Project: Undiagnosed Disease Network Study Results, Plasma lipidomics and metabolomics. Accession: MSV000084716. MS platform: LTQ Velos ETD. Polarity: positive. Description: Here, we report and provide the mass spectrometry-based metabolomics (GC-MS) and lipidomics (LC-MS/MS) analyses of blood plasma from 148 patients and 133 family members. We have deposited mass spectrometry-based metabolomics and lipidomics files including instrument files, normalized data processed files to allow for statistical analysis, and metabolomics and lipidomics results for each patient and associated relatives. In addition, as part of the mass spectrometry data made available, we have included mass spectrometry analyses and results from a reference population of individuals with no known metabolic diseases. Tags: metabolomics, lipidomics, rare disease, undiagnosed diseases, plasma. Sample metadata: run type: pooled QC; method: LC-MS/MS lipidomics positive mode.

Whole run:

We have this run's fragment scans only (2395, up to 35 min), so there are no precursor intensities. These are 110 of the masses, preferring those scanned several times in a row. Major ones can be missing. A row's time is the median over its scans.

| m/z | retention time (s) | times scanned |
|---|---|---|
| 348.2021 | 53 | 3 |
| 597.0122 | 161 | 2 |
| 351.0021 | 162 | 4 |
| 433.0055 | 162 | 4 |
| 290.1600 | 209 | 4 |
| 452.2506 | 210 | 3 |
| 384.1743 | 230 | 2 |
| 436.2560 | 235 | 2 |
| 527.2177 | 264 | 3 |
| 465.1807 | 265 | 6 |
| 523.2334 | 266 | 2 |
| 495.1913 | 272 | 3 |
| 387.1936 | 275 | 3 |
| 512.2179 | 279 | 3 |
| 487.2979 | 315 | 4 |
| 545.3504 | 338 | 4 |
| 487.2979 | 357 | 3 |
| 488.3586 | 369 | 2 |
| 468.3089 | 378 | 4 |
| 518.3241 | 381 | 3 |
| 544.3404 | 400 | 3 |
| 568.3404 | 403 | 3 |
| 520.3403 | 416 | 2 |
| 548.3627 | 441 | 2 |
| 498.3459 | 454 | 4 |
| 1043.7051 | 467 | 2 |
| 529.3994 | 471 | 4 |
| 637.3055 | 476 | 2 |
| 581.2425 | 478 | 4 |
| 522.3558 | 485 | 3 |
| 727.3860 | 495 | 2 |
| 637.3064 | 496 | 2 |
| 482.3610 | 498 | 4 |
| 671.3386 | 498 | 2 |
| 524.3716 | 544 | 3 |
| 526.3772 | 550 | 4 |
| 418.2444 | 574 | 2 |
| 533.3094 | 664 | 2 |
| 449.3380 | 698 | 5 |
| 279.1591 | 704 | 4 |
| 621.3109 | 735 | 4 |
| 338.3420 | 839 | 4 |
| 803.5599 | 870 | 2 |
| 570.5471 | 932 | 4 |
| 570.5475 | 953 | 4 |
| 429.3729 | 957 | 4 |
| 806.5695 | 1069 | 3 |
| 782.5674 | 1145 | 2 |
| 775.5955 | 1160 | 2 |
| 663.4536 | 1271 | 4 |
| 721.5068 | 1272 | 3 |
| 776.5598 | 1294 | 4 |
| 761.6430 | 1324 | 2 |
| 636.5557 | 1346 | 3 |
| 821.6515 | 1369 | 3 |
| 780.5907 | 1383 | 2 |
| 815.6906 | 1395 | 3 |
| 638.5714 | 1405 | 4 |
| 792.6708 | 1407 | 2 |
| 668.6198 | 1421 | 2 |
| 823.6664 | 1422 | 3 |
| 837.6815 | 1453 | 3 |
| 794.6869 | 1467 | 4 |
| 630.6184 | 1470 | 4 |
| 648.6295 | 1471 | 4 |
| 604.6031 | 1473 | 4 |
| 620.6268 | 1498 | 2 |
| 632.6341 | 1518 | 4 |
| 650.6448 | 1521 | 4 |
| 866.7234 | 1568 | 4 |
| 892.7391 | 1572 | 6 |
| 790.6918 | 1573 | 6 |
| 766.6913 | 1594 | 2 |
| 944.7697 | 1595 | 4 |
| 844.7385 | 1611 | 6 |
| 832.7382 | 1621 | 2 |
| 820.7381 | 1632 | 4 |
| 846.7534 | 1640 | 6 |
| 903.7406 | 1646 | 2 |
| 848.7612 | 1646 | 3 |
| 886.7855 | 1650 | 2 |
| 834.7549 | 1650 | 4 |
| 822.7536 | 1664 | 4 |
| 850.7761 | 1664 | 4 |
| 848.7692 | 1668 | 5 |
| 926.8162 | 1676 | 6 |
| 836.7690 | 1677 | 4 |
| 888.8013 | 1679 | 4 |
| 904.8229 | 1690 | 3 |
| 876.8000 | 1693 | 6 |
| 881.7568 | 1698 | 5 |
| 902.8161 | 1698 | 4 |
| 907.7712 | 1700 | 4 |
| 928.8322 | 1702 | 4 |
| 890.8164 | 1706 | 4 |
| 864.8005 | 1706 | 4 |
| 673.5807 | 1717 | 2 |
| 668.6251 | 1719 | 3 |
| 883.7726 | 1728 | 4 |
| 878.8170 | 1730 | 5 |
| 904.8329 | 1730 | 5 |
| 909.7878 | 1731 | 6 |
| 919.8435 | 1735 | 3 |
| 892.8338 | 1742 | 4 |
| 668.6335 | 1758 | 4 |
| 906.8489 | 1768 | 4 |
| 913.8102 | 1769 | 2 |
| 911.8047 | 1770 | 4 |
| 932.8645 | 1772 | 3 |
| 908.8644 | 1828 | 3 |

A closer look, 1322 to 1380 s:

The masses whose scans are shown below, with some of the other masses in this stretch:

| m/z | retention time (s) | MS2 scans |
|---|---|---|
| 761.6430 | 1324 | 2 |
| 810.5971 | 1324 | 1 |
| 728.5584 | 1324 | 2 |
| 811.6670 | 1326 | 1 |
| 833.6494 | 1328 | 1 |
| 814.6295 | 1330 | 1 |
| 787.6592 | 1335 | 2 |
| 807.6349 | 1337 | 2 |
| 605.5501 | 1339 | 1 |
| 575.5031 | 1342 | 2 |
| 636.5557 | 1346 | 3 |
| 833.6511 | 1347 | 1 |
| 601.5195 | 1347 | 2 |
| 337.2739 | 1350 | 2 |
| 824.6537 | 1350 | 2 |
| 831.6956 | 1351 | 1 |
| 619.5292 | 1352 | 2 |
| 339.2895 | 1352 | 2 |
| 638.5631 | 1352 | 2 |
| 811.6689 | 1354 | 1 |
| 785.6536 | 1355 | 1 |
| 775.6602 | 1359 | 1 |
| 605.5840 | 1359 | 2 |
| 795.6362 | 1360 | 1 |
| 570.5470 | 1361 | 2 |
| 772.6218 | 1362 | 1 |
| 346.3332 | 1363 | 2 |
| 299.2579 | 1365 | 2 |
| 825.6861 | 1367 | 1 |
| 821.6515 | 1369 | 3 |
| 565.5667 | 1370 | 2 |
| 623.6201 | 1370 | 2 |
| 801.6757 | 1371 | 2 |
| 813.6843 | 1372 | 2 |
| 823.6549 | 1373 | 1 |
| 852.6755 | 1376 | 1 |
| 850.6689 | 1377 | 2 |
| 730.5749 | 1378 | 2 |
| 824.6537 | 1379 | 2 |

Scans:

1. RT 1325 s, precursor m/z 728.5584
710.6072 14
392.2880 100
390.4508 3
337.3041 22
Ion formula probably C41H79NO7P+. Much of the strong signal is not assigned to this ion.

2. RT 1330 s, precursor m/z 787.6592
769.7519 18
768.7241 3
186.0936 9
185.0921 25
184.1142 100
Ion formula probably C45H90N2O6P+. What was isolated is the M+2 isotope of that ion.

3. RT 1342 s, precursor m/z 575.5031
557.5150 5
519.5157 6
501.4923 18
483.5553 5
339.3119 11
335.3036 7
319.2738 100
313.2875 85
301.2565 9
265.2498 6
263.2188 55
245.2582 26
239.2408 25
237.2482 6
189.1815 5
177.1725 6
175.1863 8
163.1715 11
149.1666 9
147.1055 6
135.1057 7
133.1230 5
Ion formula probably C37H67O4+. This scan alone may not settle the call.

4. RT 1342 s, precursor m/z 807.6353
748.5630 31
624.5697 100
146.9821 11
Tentatively the lipid SM 40:2;O2 (C45H89N2O6P, [M+Na]+).
Peaks:
146.9821 C2H5NaO4P+
748.5630 C42H80NNaO6P+ loss of C3H9N

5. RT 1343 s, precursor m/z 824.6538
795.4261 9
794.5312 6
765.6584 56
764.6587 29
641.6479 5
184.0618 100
Ion formula probably C48H91NO7P+. This scan alone may not settle the call.

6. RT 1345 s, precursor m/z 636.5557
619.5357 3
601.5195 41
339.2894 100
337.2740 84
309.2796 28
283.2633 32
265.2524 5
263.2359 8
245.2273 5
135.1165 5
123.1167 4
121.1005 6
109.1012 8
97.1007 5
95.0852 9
diacylglycerol; DG 18:1_18:2; C39H70O5; [M+NH4]+.
Peaks:
95.0852 C7H11+
97.1007 C7H13+
109.1012 C8H13+
121.1005 C9H13+
123.1167 C9H15+
135.1165 C10H15+
245.2273 C18H29+
265.2524 C18H33O+
283.2633 C18H35O2+
309.2796 C20H37O2+
337.2740 C21H37O3+
339.2894 C21H39O3+
601.5195 C39H69O4+ loss of H2O + NH3

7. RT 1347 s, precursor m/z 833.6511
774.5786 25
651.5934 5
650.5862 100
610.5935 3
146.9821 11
Likely formula C47H91N2O6P ([M+Na]+, ion C47H91N2NaO6P+). Likely class: Sphingolipids.
Peaks:
146.9821 C2H5NaO4P+
774.5786 C44H82NNaO6P+ loss of C3H9N

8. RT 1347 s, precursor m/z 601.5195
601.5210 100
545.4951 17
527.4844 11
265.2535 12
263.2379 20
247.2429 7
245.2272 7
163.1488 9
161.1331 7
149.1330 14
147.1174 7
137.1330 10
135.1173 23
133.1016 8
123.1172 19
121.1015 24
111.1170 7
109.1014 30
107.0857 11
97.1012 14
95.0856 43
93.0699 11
Elutes with scan 6, and the two masses fit one molecule, C39H70O5, as [M+NH4]+ there and [M+H-H2O]+ here. That would make the ion C39H69O4+.
Peaks:
93.0699 C7H9+
95.0856 C7H11+
97.1012 C7H13+
107.0857 C8H11+
109.1014 C8H13+
111.1170 C8H15+
121.1015 C9H13+
123.1172 C9H15+
133.1016 C10H13+
135.1173 C10H15+
137.1330 C10H17+
147.1174 C11H15+
149.1330 C11H17+
161.1331 C12H17+
163.1488 C12H19+
245.2272 C18H29+
247.2429 C18H31+
263.2379 C18H31O+
265.2535 C18H33O+
527.4844 C36H63O2+ loss of C3H6O2
545.4951 C36H65O3+ loss of C3H4O
601.5210 C39H69O4+ (precursor)

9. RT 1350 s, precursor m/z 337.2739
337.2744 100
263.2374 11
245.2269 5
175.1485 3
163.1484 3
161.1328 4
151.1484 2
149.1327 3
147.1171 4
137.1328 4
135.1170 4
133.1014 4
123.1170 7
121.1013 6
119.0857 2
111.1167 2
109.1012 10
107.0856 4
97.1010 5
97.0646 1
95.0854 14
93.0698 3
Tentatively the lipid MG 18:2 (C21H38O4, [M+H-H2O]+).
Peaks:
93.0698 C7H9+
95.0854 C7H11+
97.0646 C6H9O+
97.1010 C7H13+
107.0856 C8H11+
109.1012 C8H13+
111.1167 C8H15+
119.0857 C9H11+
121.1013 C9H13+
123.1170 C9H15+
133.1014 C10H13+
135.1170 C10H15+
137.1328 C10H17+
147.1171 C11H15+ loss of C10H22O3
149.1327 C11H17+ loss of C10H20O3
151.1484 C11H19+ loss of C10H18O3
161.1328 C12H17+ loss of C9H20O3
163.1484 C12H19+ loss of C9H18O3
175.1485 C13H19+ loss of C8H18O3
245.2269 C18H29+ loss of C3H8O3
263.2374 C18H31O+ loss of C3H6O2
337.2744 C21H37O3+ (precursor)

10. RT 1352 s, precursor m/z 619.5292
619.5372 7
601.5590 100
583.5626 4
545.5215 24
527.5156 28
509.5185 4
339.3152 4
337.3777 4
Likely inorganic or metal-containing ion.

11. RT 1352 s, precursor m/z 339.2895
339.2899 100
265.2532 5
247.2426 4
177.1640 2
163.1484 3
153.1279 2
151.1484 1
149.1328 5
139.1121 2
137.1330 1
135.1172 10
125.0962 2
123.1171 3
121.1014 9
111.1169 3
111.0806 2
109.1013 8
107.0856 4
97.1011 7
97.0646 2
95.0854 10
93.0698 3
[M+H-H2O]+ of MG 18:1, C21H40O4; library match, given at the level the spectrum supports. Double-bond position and branching are not determined. (monoacylglycerol).
Peaks:
93.0698 C7H9+
95.0854 C7H11+
97.0646 C6H9O+
97.1011 C7H13+
107.0856 C8H11+
109.1013 C8H13+
111.0806 C7H11O+
111.1169 C8H15+
121.1014 C9H13+
123.1171 C9H15+
125.0962 C8H13O+
135.1172 C10H15+
137.1330 C10H17+
139.1121 C9H15O+
149.1328 C11H17+ loss of C10H22O3
151.1484 C11H19+ loss of C10H20O3
153.1279 C10H17O+ loss of C11H22O2
163.1484 C12H19+ loss of C9H20O3
177.1640 C13H21+ loss of C8H18O3
247.2426 C18H31+ loss of C3H8O3
265.2532 C18H33O+ loss of C3H6O2
339.2899 C21H39O3+ (precursor)

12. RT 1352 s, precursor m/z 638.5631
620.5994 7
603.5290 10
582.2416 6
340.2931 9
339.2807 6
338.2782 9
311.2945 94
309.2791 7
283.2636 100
Likely inorganic or metal-containing ion. This scan alone may not settle the call.

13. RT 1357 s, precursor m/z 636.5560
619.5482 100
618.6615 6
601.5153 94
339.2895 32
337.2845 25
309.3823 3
Ion formula probably C39H74NO5+.

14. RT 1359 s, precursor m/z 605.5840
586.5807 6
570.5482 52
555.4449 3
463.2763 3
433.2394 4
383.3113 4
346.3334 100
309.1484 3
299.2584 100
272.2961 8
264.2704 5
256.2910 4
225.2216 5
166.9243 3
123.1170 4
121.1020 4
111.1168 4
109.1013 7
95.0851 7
Mass differences fit H2O + NH3 to 570.5482. Low-mass fragments fit 109.1013 C8H13+, 95.0851 C7H11+. No formula scored well. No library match.

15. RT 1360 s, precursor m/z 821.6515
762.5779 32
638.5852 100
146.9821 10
Likely formula C46H91N2O6P ([M+Na]+, ion C46H91N2NaO6P+). Likely class: Sphingolipids.
Peaks:
146.9821 C2H5NaO4P+
762.5779 C43H82NNaO6P+ loss of C3H9N

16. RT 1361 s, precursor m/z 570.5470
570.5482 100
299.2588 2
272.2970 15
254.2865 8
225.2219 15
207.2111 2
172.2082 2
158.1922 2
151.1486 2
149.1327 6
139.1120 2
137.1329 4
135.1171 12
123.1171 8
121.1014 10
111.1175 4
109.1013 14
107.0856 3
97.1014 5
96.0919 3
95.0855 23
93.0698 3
Ion formula probably C35H72NO4+. This scan alone may not settle the call.
Peaks:
93.0698 C7H9+
95.0855 C7H11+
97.1014 C7H13+
107.0856 C8H11+
109.1013 C8H13+
111.1175 C8H15+
121.1014 C9H13+
123.1171 C9H15+
135.1171 C10H15+
137.1329 C10H17+
139.1120 C9H15O+
149.1327 C11H17+
151.1486 C11H19+
207.2111 C15H27+
225.2219 C15H29O+
299.2588 C18H35O3+
570.5482 C35H72NO4+ (precursor)

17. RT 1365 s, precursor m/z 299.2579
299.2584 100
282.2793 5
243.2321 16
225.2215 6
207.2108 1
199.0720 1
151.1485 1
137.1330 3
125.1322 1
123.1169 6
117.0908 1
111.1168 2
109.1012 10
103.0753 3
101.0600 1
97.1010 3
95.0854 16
Ion formula C18H35O3+; adduct and structure open. Likely class: Glycerolipids.
Peaks:
95.0854 C7H11+
97.1010 C7H13+
101.0600 C5H9O2+ loss of C13H26O
103.0753 C5H11O2+ loss of C13H24O
109.1012 C8H13+ loss of C10H22O3
111.1168 C8H15+ loss of C10H20O3
117.0908 C6H13O2+ loss of C12H22O
123.1169 C9H15+ loss of C9H20O3
125.1322 C9H17+ loss of C9H18O3
137.1330 C10H17+ loss of C8H18O3
151.1485 C11H19+ loss of C7H16O3
207.2108 C15H27+ loss of C3H8O3
225.2215 C15H29O+ loss of C3H6O2
243.2321 C15H31O2+ loss of C3H4O
299.2584 C18H35O3+ (precursor)

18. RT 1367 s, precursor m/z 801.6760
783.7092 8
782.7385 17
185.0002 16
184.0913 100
Ion formula probably C46H92N2O6P+. What was isolated is the M+2 isotope of that ion.

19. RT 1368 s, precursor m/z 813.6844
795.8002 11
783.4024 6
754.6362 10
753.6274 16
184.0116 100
Ion formula C47H94N2O6P+; adduct and structure open. This scan alone may not settle the call.

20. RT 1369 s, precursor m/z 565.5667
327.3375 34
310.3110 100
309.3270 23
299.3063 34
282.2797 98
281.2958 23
[M+H]+ of C36H72N2O2; probably N-[2-(hexadecanoylamino)ethyl]octadecanamide, CCCCCCCCCCCCCCCCCC(=O)NCCNC(=O)CCCCCCCCCCCCCCC or a near isomer. Likely class: Fatty Acyls.
Peaks:
281.2958 C18H37N2+
282.2797 C18H36NO+
299.3063 C18H39N2O+
309.3270 C20H41N2+
310.3110 C20H40NO+
327.3375 C20H43N2O+

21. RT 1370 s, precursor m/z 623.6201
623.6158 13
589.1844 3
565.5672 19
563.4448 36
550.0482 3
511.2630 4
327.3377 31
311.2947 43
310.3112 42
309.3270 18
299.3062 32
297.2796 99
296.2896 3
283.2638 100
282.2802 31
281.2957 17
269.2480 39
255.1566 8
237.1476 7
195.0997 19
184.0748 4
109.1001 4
Likely inorganic or metal-containing ion. This scan alone may not settle the call.

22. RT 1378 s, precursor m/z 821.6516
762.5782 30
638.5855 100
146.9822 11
Likely formula C46H91N2O6P ([M+Na]+, ion C46H91N2NaO6P+). Likely class: Sphingolipids.
Peaks:
146.9822 C2H5NaO4P+
762.5782 C43H82NNaO6P+ loss of C3H9N

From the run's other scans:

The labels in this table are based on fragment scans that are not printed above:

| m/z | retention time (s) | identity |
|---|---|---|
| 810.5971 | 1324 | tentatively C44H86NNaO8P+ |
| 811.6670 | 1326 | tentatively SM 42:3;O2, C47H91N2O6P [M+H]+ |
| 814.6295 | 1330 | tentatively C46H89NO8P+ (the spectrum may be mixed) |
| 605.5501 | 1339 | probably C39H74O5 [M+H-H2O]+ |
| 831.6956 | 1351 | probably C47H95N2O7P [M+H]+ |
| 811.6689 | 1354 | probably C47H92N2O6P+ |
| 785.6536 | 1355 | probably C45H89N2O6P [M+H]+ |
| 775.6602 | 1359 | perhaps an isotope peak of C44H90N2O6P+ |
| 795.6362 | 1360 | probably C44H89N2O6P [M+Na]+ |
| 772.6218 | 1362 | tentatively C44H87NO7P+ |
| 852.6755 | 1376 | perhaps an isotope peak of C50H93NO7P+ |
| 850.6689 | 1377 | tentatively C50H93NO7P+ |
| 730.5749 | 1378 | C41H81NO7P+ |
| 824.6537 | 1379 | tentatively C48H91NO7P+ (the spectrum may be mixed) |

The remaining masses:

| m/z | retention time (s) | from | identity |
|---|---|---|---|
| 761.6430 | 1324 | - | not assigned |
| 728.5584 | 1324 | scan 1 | tentatively C41H79NO7P+ (the spectrum may be mixed) |
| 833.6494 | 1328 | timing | probably [M+Na]+ of the molecule that gives 811.6670 (tentatively SM 42:3;O2) |
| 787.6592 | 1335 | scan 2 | perhaps an isotope peak of C45H90N2O6P+ |
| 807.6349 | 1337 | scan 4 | tentatively SM 40:2;O2, C45H89N2O6P [M+Na]+ |
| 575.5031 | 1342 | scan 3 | tentatively C37H67O4+ |
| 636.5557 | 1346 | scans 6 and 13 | DG 18:1_18:2, C39H70O5 [M+NH4]+ |
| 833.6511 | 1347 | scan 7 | probably C47H91N2O6P [M+Na]+ |
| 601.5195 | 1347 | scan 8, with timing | probably [M+H-H2O]+ of the molecule that gives 636.5557 (DG 18:1_18:2) |
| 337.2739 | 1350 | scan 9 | tentatively MG 18:2, C21H38O4 [M+H-H2O]+ |
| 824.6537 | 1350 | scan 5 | tentatively C48H91NO7P+ |
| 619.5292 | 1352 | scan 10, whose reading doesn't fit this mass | not assigned |
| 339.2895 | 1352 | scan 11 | putatively MG 18:1, C21H40O4 [M+H-H2O]+ |
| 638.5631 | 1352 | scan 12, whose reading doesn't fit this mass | not assigned |
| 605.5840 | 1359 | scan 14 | not assigned |
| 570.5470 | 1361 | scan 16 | tentatively C35H72NO4+ |
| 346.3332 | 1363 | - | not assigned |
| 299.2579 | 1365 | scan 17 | C18H35O3+ |
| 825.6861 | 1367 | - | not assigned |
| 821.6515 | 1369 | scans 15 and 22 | probably C46H91N2O6P [M+Na]+ |
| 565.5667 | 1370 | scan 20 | likely N-[2-(hexadecanoylamino)ethyl]octadecanamide or an isomer, C36H72N2O2 [M+H]+, usually a lab contaminant |
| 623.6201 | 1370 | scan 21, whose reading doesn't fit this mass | not assigned |
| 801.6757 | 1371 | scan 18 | perhaps an isotope peak of C46H92N2O6P+ |
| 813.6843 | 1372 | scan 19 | probably C47H94N2O6P+ |
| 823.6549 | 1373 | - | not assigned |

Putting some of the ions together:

- At 1326 s, 2 masses probably come from one molecule, tentatively SM 42:3;O2 (C47H91N2O6P): 811.6670 [M+H]+ and 833.6494 [M+Na]+.
- At 1346 s, 2 masses probably come from one molecule, DG 18:1_18:2 (C39H70O5): 636.5557 [M+NH4]+ and 601.5195 [M+H-H2O]+.